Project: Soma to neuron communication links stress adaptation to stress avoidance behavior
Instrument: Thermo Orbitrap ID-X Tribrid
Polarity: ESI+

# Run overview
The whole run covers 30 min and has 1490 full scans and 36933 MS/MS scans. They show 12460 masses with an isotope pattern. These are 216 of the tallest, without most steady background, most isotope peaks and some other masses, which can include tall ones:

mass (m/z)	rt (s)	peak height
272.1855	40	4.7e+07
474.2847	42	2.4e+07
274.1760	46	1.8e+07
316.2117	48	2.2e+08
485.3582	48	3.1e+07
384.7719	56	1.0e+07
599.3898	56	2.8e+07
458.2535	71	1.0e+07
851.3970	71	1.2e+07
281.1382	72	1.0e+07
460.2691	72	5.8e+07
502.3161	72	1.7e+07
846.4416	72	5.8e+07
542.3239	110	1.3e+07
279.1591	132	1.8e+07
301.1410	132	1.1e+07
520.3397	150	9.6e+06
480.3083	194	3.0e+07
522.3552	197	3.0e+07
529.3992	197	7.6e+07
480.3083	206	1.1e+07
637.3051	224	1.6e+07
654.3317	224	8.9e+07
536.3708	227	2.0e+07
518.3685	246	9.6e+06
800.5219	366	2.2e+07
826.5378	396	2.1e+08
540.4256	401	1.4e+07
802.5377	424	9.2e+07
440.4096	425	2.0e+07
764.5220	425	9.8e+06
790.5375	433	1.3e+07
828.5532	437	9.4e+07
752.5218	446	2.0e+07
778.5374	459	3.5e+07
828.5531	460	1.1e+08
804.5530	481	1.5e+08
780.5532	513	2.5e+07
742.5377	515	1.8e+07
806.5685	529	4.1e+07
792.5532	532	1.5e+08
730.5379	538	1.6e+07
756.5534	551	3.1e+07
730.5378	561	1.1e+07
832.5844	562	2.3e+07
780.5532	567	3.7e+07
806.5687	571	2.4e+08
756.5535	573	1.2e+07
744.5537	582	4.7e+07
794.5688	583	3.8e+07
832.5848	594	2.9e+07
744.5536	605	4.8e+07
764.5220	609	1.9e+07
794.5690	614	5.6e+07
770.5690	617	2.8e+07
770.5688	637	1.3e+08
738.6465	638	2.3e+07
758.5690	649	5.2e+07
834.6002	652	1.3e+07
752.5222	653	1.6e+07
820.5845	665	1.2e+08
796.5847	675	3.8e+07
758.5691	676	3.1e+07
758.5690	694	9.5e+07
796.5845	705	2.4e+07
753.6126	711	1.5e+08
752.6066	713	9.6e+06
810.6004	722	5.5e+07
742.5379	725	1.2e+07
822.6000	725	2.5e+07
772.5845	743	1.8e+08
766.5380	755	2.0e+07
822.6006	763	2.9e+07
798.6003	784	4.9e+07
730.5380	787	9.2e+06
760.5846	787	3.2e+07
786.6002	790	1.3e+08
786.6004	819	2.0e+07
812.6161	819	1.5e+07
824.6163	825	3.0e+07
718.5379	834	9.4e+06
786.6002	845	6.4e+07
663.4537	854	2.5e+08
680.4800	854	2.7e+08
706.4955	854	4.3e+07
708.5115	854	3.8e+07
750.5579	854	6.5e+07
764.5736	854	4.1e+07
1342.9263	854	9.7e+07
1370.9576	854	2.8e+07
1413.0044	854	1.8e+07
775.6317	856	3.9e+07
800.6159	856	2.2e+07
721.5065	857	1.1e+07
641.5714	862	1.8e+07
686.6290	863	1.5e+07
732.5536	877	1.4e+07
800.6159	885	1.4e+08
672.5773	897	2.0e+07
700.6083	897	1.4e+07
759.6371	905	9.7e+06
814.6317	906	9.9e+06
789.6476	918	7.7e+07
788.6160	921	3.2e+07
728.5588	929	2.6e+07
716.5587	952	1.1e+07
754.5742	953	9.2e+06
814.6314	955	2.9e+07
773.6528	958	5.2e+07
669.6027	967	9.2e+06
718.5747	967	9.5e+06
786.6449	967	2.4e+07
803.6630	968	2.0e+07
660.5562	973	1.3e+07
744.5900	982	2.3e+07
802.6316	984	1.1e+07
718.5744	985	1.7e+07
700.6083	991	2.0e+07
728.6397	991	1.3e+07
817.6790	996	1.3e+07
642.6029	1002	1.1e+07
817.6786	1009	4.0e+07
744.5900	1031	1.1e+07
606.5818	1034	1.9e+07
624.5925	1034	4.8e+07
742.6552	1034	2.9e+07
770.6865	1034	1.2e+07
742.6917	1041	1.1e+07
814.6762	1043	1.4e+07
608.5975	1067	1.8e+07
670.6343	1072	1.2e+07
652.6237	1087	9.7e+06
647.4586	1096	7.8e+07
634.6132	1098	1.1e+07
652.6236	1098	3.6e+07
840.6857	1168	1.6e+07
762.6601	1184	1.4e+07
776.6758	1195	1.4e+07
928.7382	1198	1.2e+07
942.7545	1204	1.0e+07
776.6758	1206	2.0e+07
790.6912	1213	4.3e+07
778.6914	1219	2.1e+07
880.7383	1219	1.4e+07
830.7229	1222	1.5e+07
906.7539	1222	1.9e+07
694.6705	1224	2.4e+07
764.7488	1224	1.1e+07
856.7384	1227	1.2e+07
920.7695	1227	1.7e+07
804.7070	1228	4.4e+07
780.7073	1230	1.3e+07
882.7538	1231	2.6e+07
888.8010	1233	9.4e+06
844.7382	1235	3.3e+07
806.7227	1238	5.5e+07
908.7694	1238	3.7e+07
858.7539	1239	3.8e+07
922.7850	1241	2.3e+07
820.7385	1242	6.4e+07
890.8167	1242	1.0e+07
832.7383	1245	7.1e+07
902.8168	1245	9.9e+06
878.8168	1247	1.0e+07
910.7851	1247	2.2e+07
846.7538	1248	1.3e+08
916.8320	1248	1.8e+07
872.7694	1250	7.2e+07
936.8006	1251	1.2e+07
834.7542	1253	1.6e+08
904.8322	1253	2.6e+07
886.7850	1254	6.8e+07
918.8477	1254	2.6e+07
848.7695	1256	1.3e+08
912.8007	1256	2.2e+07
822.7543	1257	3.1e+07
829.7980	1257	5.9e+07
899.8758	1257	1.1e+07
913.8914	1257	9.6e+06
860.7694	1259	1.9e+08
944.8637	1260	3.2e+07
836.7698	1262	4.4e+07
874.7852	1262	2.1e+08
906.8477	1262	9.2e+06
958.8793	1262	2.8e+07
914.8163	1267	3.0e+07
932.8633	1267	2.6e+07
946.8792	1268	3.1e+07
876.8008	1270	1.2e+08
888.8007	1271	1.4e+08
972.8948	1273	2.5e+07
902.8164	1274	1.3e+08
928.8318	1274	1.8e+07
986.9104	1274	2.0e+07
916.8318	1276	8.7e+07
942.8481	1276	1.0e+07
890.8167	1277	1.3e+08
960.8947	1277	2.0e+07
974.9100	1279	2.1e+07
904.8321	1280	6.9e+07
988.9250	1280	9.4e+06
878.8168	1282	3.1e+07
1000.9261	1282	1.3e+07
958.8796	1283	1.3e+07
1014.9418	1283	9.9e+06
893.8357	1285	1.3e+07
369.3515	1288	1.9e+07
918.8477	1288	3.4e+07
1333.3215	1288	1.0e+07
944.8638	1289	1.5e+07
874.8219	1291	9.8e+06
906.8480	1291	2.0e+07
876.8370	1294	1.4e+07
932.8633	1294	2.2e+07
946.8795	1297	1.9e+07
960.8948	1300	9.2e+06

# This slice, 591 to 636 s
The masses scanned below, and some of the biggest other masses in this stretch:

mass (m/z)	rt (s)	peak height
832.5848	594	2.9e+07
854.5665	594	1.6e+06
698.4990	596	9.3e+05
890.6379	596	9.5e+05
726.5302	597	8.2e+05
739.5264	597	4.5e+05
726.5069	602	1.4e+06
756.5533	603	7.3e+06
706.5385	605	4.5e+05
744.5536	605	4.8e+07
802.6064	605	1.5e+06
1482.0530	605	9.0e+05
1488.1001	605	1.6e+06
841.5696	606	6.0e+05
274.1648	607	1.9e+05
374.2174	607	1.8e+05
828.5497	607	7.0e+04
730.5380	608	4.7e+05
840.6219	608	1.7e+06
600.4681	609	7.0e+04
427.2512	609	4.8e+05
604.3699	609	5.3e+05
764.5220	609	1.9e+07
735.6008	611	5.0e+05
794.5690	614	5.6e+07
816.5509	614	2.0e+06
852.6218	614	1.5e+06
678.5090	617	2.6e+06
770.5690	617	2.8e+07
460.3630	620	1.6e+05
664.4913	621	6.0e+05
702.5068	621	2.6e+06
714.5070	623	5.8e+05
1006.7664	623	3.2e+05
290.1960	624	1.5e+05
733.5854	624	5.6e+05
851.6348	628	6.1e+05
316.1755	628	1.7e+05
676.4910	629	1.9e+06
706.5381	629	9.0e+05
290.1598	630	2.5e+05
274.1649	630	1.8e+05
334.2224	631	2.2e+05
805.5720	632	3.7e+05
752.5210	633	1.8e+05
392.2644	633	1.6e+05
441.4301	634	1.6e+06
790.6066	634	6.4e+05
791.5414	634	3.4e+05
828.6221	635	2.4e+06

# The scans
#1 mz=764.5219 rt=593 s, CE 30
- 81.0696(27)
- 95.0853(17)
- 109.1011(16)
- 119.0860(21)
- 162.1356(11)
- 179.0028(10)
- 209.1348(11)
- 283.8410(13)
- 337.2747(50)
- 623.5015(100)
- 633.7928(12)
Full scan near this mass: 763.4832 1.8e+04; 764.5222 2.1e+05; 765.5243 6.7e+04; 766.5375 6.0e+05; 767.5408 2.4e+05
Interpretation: phosphatidylethanolamine; PE 38:6; C43H74NO8P; [M+H]+.
Annotated peaks: 81.0696 C6H9+; 95.0853 C7H11+; 109.1011 C8H13+; 119.0860 C9H11+; 623.5015 C41H67O4+

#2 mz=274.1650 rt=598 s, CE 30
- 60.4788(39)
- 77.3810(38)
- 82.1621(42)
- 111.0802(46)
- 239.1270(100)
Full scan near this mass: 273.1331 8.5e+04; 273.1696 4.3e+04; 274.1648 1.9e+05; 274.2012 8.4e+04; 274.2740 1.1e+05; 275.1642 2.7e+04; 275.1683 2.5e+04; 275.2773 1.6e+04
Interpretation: Tentative composition C13H24NO5+. A better scan would help confirm this.
Annotated peaks: 111.0802 C7H11O+; 239.1270 C13H19O4+ loss of H2O + NH3

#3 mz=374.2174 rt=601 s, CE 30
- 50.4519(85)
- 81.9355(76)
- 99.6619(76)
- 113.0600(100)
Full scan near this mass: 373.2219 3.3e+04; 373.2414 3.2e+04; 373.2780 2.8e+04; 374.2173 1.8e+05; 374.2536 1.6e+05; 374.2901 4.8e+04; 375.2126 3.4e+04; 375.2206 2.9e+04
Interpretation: Tentative composition C18H32NO7+. A better scan would help confirm this. Much of the strong signal is not assigned to this ion. The spectrum may be mixed.

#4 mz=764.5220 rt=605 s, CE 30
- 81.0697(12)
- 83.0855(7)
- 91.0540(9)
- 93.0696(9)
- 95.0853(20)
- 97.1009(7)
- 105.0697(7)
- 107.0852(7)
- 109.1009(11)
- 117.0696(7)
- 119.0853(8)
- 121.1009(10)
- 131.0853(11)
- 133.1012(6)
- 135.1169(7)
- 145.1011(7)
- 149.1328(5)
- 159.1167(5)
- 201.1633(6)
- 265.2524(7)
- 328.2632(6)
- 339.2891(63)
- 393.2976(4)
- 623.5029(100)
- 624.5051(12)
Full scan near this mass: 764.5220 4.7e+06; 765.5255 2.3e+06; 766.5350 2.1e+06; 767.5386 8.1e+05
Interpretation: Lipid: PE 38:6 (C43H74NO8P, [M+H]+). Only the total of carbons and double bonds is known.
Annotated peaks: 81.0697 C6H9+; 83.0855 C6H11+; 91.0540 C7H7+; 93.0696 C7H9+; 95.0853 C7H11+; 97.1009 C7H13+; 105.0697 C8H9+; 107.0852 C8H11+; 109.1009 C8H13+; 117.0696 C9H9+; 119.0853 C9H11+; 121.1009 C9H13+; 131.0853 C10H11+; 133.1012 C10H13+; 135.1169 C10H15+; 145.1011 C11H13+; 149.1328 C11H17+; 159.1167 C12H15+; 201.1633 C15H21+; 265.2524 C18H33O+; 328.2632 C22H34NO+; 339.2891 C21H39O3+; 623.5029 C41H67O4+

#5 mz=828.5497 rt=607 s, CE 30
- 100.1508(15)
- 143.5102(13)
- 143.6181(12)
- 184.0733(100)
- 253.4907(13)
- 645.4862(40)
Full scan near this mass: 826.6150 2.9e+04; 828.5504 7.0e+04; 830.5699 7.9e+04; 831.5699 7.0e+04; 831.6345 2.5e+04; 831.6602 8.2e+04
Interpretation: Composition C46H80NNaO8P+; not identified further. Likely class: Glycerophospholipids. Another ion of the same compound would help confirm this.

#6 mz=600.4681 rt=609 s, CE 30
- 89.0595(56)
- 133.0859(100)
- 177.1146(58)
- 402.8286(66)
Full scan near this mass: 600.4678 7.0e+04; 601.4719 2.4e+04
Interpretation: Composition C30H66NO10+; not identified further.
Annotated peaks: 89.0595 C4H9O2+; 133.0859 C6H13O3+; 177.1146 C11H15NO+•

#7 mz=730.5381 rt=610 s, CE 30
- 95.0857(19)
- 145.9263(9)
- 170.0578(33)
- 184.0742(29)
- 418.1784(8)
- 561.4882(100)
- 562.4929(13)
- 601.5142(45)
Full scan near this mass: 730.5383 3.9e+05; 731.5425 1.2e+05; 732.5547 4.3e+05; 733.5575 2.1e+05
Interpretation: Ion C40H77NO8P+, likely [M+H]+ of C40H76NO8P; structure open. Likely class: Glycerophospholipids.
Annotated peaks: 95.0857 C7H11+; 170.0578 C4H13NO4P+; 561.4882 C36H65O4+
Candidates for C40H76NO8P [M+H]+, with the chance of each: PE-NMe2(18:2(9Z,12Z)/15:0), CCCCCC=CCC=CCCCCCCCC(=O)OCC(COP(=O)(O)OCCN(C)C)OC(=O)CCCCCCCCCCCCCC: 29%; PE-NMe2(15:0/18:2(9Z,12Z)), CCCCCC=CCC=CCCCCCCCC(=O)OC(COC(=O)CCCCCCCCCCCCCC)COP(=O)(O)OCCN(C)C: 27%; other: 44%

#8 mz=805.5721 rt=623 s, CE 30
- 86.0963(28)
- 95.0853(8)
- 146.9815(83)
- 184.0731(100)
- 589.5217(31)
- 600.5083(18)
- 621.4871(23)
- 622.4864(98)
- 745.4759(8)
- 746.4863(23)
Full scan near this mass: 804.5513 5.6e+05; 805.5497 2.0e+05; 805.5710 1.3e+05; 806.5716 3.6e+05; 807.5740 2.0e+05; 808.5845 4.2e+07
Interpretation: Low-mass fragments fit 95.0853 C7H11+, 86.0963 C5H12N+. The spectrum may be mixed.

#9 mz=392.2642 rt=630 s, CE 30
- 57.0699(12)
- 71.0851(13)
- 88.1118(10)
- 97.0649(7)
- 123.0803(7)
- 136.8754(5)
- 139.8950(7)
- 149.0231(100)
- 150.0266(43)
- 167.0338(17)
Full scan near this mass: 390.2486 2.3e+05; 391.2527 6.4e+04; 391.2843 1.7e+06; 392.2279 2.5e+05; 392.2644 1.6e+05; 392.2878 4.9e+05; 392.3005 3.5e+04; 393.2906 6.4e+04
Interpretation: Low-mass fragments fit 123.0803 C8H11O+, 97.0649 C6H9O+, 88.1118 C5H14N+, 71.0851 C5H11+, 57.0699 C4H9+. The spectrum may be mixed.

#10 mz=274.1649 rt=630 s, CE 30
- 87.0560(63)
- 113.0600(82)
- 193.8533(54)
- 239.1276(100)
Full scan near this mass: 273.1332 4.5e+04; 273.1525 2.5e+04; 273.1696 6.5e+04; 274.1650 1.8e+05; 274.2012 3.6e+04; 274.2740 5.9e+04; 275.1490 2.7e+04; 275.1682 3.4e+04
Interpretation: Composition C13H24NO5+; not identified further. A better scan would help confirm this.
Annotated peaks: 113.0600 C6H9O2+; 239.1276 C13H19O4+ loss of H2O + NH3

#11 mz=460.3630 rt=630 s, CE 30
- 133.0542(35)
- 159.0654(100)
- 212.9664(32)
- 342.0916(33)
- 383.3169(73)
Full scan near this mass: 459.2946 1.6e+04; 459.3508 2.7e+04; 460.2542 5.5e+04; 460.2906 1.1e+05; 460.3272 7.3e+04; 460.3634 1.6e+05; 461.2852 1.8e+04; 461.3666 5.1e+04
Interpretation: Tentative composition C25H50NO6+. The spectrum may be mixed.

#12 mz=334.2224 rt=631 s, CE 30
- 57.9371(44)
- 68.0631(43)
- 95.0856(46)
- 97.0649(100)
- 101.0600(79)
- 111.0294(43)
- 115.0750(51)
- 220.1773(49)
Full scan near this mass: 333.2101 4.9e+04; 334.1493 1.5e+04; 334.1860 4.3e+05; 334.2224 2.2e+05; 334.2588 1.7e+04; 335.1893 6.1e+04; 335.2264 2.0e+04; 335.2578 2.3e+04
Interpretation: Composition C16H32NO6+; not identified further. A better scan would help confirm this. The spectrum may be mixed.
Annotated peaks: 95.0856 C7H11+; 97.0649 C6H9O+; 101.0600 C5H9O2+; 111.0294 C2H7O5+; 115.0750 C6H11O2+

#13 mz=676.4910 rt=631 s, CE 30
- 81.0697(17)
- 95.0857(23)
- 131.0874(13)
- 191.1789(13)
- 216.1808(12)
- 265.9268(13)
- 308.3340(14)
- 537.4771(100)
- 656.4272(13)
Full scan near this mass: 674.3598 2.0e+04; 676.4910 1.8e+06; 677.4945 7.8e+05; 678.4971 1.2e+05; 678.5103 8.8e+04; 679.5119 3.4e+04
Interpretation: Composition C36H71NO8P+; not identified further. Likely class: Glycerophospholipids. A better scan would help confirm this.
Annotated peaks: 81.0697 C6H9+; 95.0857 C7H11+; 191.1789 C14H23+

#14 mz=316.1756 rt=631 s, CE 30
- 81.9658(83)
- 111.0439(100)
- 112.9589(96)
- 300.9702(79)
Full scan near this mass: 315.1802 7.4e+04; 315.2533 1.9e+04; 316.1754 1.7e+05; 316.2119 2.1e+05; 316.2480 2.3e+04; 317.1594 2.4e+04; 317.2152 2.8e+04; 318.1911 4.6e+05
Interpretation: Tentative composition C15H26NO6+. A better scan would help confirm this. Much of the strong signal is not assigned to this ion. The spectrum may be mixed.

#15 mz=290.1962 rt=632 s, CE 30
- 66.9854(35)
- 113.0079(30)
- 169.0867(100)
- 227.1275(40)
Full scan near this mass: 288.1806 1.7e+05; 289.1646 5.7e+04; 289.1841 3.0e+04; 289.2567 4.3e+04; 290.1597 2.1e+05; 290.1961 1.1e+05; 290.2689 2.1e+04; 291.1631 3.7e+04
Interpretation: Tentative composition C14H28NO5+. Another ion of the same compound would help confirm this. Much of the strong signal is not assigned to this ion. The spectrum may be mixed.

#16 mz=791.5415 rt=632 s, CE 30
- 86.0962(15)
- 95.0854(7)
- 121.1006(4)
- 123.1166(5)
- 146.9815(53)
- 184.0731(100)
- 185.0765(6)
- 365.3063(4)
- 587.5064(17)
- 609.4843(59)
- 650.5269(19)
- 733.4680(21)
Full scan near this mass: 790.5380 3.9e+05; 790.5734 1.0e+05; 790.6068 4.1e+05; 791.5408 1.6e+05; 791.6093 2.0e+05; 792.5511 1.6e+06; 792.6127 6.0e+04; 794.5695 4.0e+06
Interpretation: Composition C45H77NO8P+; not identified further. Likely class: Glycerophospholipids. What was isolated is the M+1 isotope of that ion. The spectrum may be mixed.

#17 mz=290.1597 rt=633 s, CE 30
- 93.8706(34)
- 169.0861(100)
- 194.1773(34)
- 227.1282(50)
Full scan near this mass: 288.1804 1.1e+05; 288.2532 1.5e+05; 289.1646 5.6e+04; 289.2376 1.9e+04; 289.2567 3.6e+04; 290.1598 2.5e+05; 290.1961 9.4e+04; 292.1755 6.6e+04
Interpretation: Tentative composition C13H24NO6+.
Annotated peaks: 169.0861 C9H13O3+; 227.1282 C12H19O4+ loss of CH5NO2

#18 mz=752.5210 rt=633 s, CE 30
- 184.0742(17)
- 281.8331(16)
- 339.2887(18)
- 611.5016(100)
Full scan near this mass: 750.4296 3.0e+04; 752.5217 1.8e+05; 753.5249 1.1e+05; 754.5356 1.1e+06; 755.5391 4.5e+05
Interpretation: Composition C42H75NO8P+; not identified further. Likely class: Glycerophospholipids. A better scan would help confirm this.
Annotated peaks: 339.2887 C21H39O3+; 611.5016 C40H67O4+

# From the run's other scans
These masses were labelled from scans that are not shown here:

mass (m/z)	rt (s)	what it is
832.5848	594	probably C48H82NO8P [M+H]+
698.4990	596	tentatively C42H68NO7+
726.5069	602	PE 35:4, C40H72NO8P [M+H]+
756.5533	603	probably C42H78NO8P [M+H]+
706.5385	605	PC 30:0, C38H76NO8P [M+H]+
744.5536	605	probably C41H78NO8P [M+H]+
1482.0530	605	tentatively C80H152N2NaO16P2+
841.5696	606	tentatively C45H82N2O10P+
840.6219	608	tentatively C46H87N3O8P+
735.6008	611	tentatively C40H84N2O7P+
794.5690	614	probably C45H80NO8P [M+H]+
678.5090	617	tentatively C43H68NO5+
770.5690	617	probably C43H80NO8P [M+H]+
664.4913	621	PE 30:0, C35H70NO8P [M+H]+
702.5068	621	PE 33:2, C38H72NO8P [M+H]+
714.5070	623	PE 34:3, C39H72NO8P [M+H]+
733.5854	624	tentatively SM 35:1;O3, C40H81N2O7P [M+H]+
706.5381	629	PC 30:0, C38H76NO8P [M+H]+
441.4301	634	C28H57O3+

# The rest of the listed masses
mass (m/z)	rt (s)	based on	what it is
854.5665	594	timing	probably [M+Na]+ of the molecule that gives 832.5848 (C48H82NO8P)
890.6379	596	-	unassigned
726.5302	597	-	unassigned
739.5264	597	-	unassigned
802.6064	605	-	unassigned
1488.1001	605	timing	probably [2M+H]+ of the molecule that gives 744.5536 (C41H78NO8P)
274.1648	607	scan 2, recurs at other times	tentatively C13H24NO5+ (perhaps background, or a peak's tail)
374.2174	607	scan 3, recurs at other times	tentatively C18H32NO7+ (the spectrum may be mixed) (perhaps background, or a peak's tail)
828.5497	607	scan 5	probably C46H80NNaO8P+
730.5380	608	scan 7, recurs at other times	probably C40H76NO8P [M+H]+ (perhaps background, or a peak's tail)
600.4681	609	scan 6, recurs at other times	C30H66NO10+ (perhaps background, or a peak's tail)
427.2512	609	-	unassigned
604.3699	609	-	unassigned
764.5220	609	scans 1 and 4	PE 38:6, C43H74NO8P [M+H]+
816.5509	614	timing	probably [M+Na]+ of the molecule that gives 794.5690 (C45H80NO8P)
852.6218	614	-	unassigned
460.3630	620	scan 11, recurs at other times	tentatively C25H50NO6+ (the spectrum may be mixed) (perhaps background, or a peak's tail)
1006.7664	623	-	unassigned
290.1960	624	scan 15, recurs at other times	tentatively C14H28NO5+ (the spectrum may be mixed) (perhaps background, or a peak's tail)
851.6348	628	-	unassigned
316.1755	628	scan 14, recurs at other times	tentatively C15H26NO6+ (the spectrum may be mixed) (perhaps background, or a peak's tail)
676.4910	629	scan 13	probably C36H71NO8P+
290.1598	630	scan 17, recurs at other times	tentatively C13H24NO6+ (perhaps background, or a peak's tail)
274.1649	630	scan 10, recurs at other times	probably C13H24NO5+ (perhaps background, or a peak's tail)
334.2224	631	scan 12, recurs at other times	probably C16H32NO6+ (the spectrum may be mixed) (perhaps background, or a peak's tail)
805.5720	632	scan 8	unassigned
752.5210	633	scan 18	probably C42H75NO8P+
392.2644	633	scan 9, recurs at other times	unassigned (perhaps background, or a peak's tail)
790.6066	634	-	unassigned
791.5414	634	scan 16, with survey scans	probably an isotope peak of 790.5380
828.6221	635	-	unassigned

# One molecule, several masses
- At 594 s, 2 masses probably come from one molecule, C48H82NO8P: 832.5848 [M+H]+ and 854.5665 [M+Na]+.
- At 605 s, 2 masses probably come from one molecule, C41H78NO8P: 744.5536 [M+H]+ and 1488.1001 [2M+H]+.
- At 614 s, 2 masses probably come from one molecule, C45H80NO8P: 794.5690 [M+H]+ and 816.5509 [M+Na]+.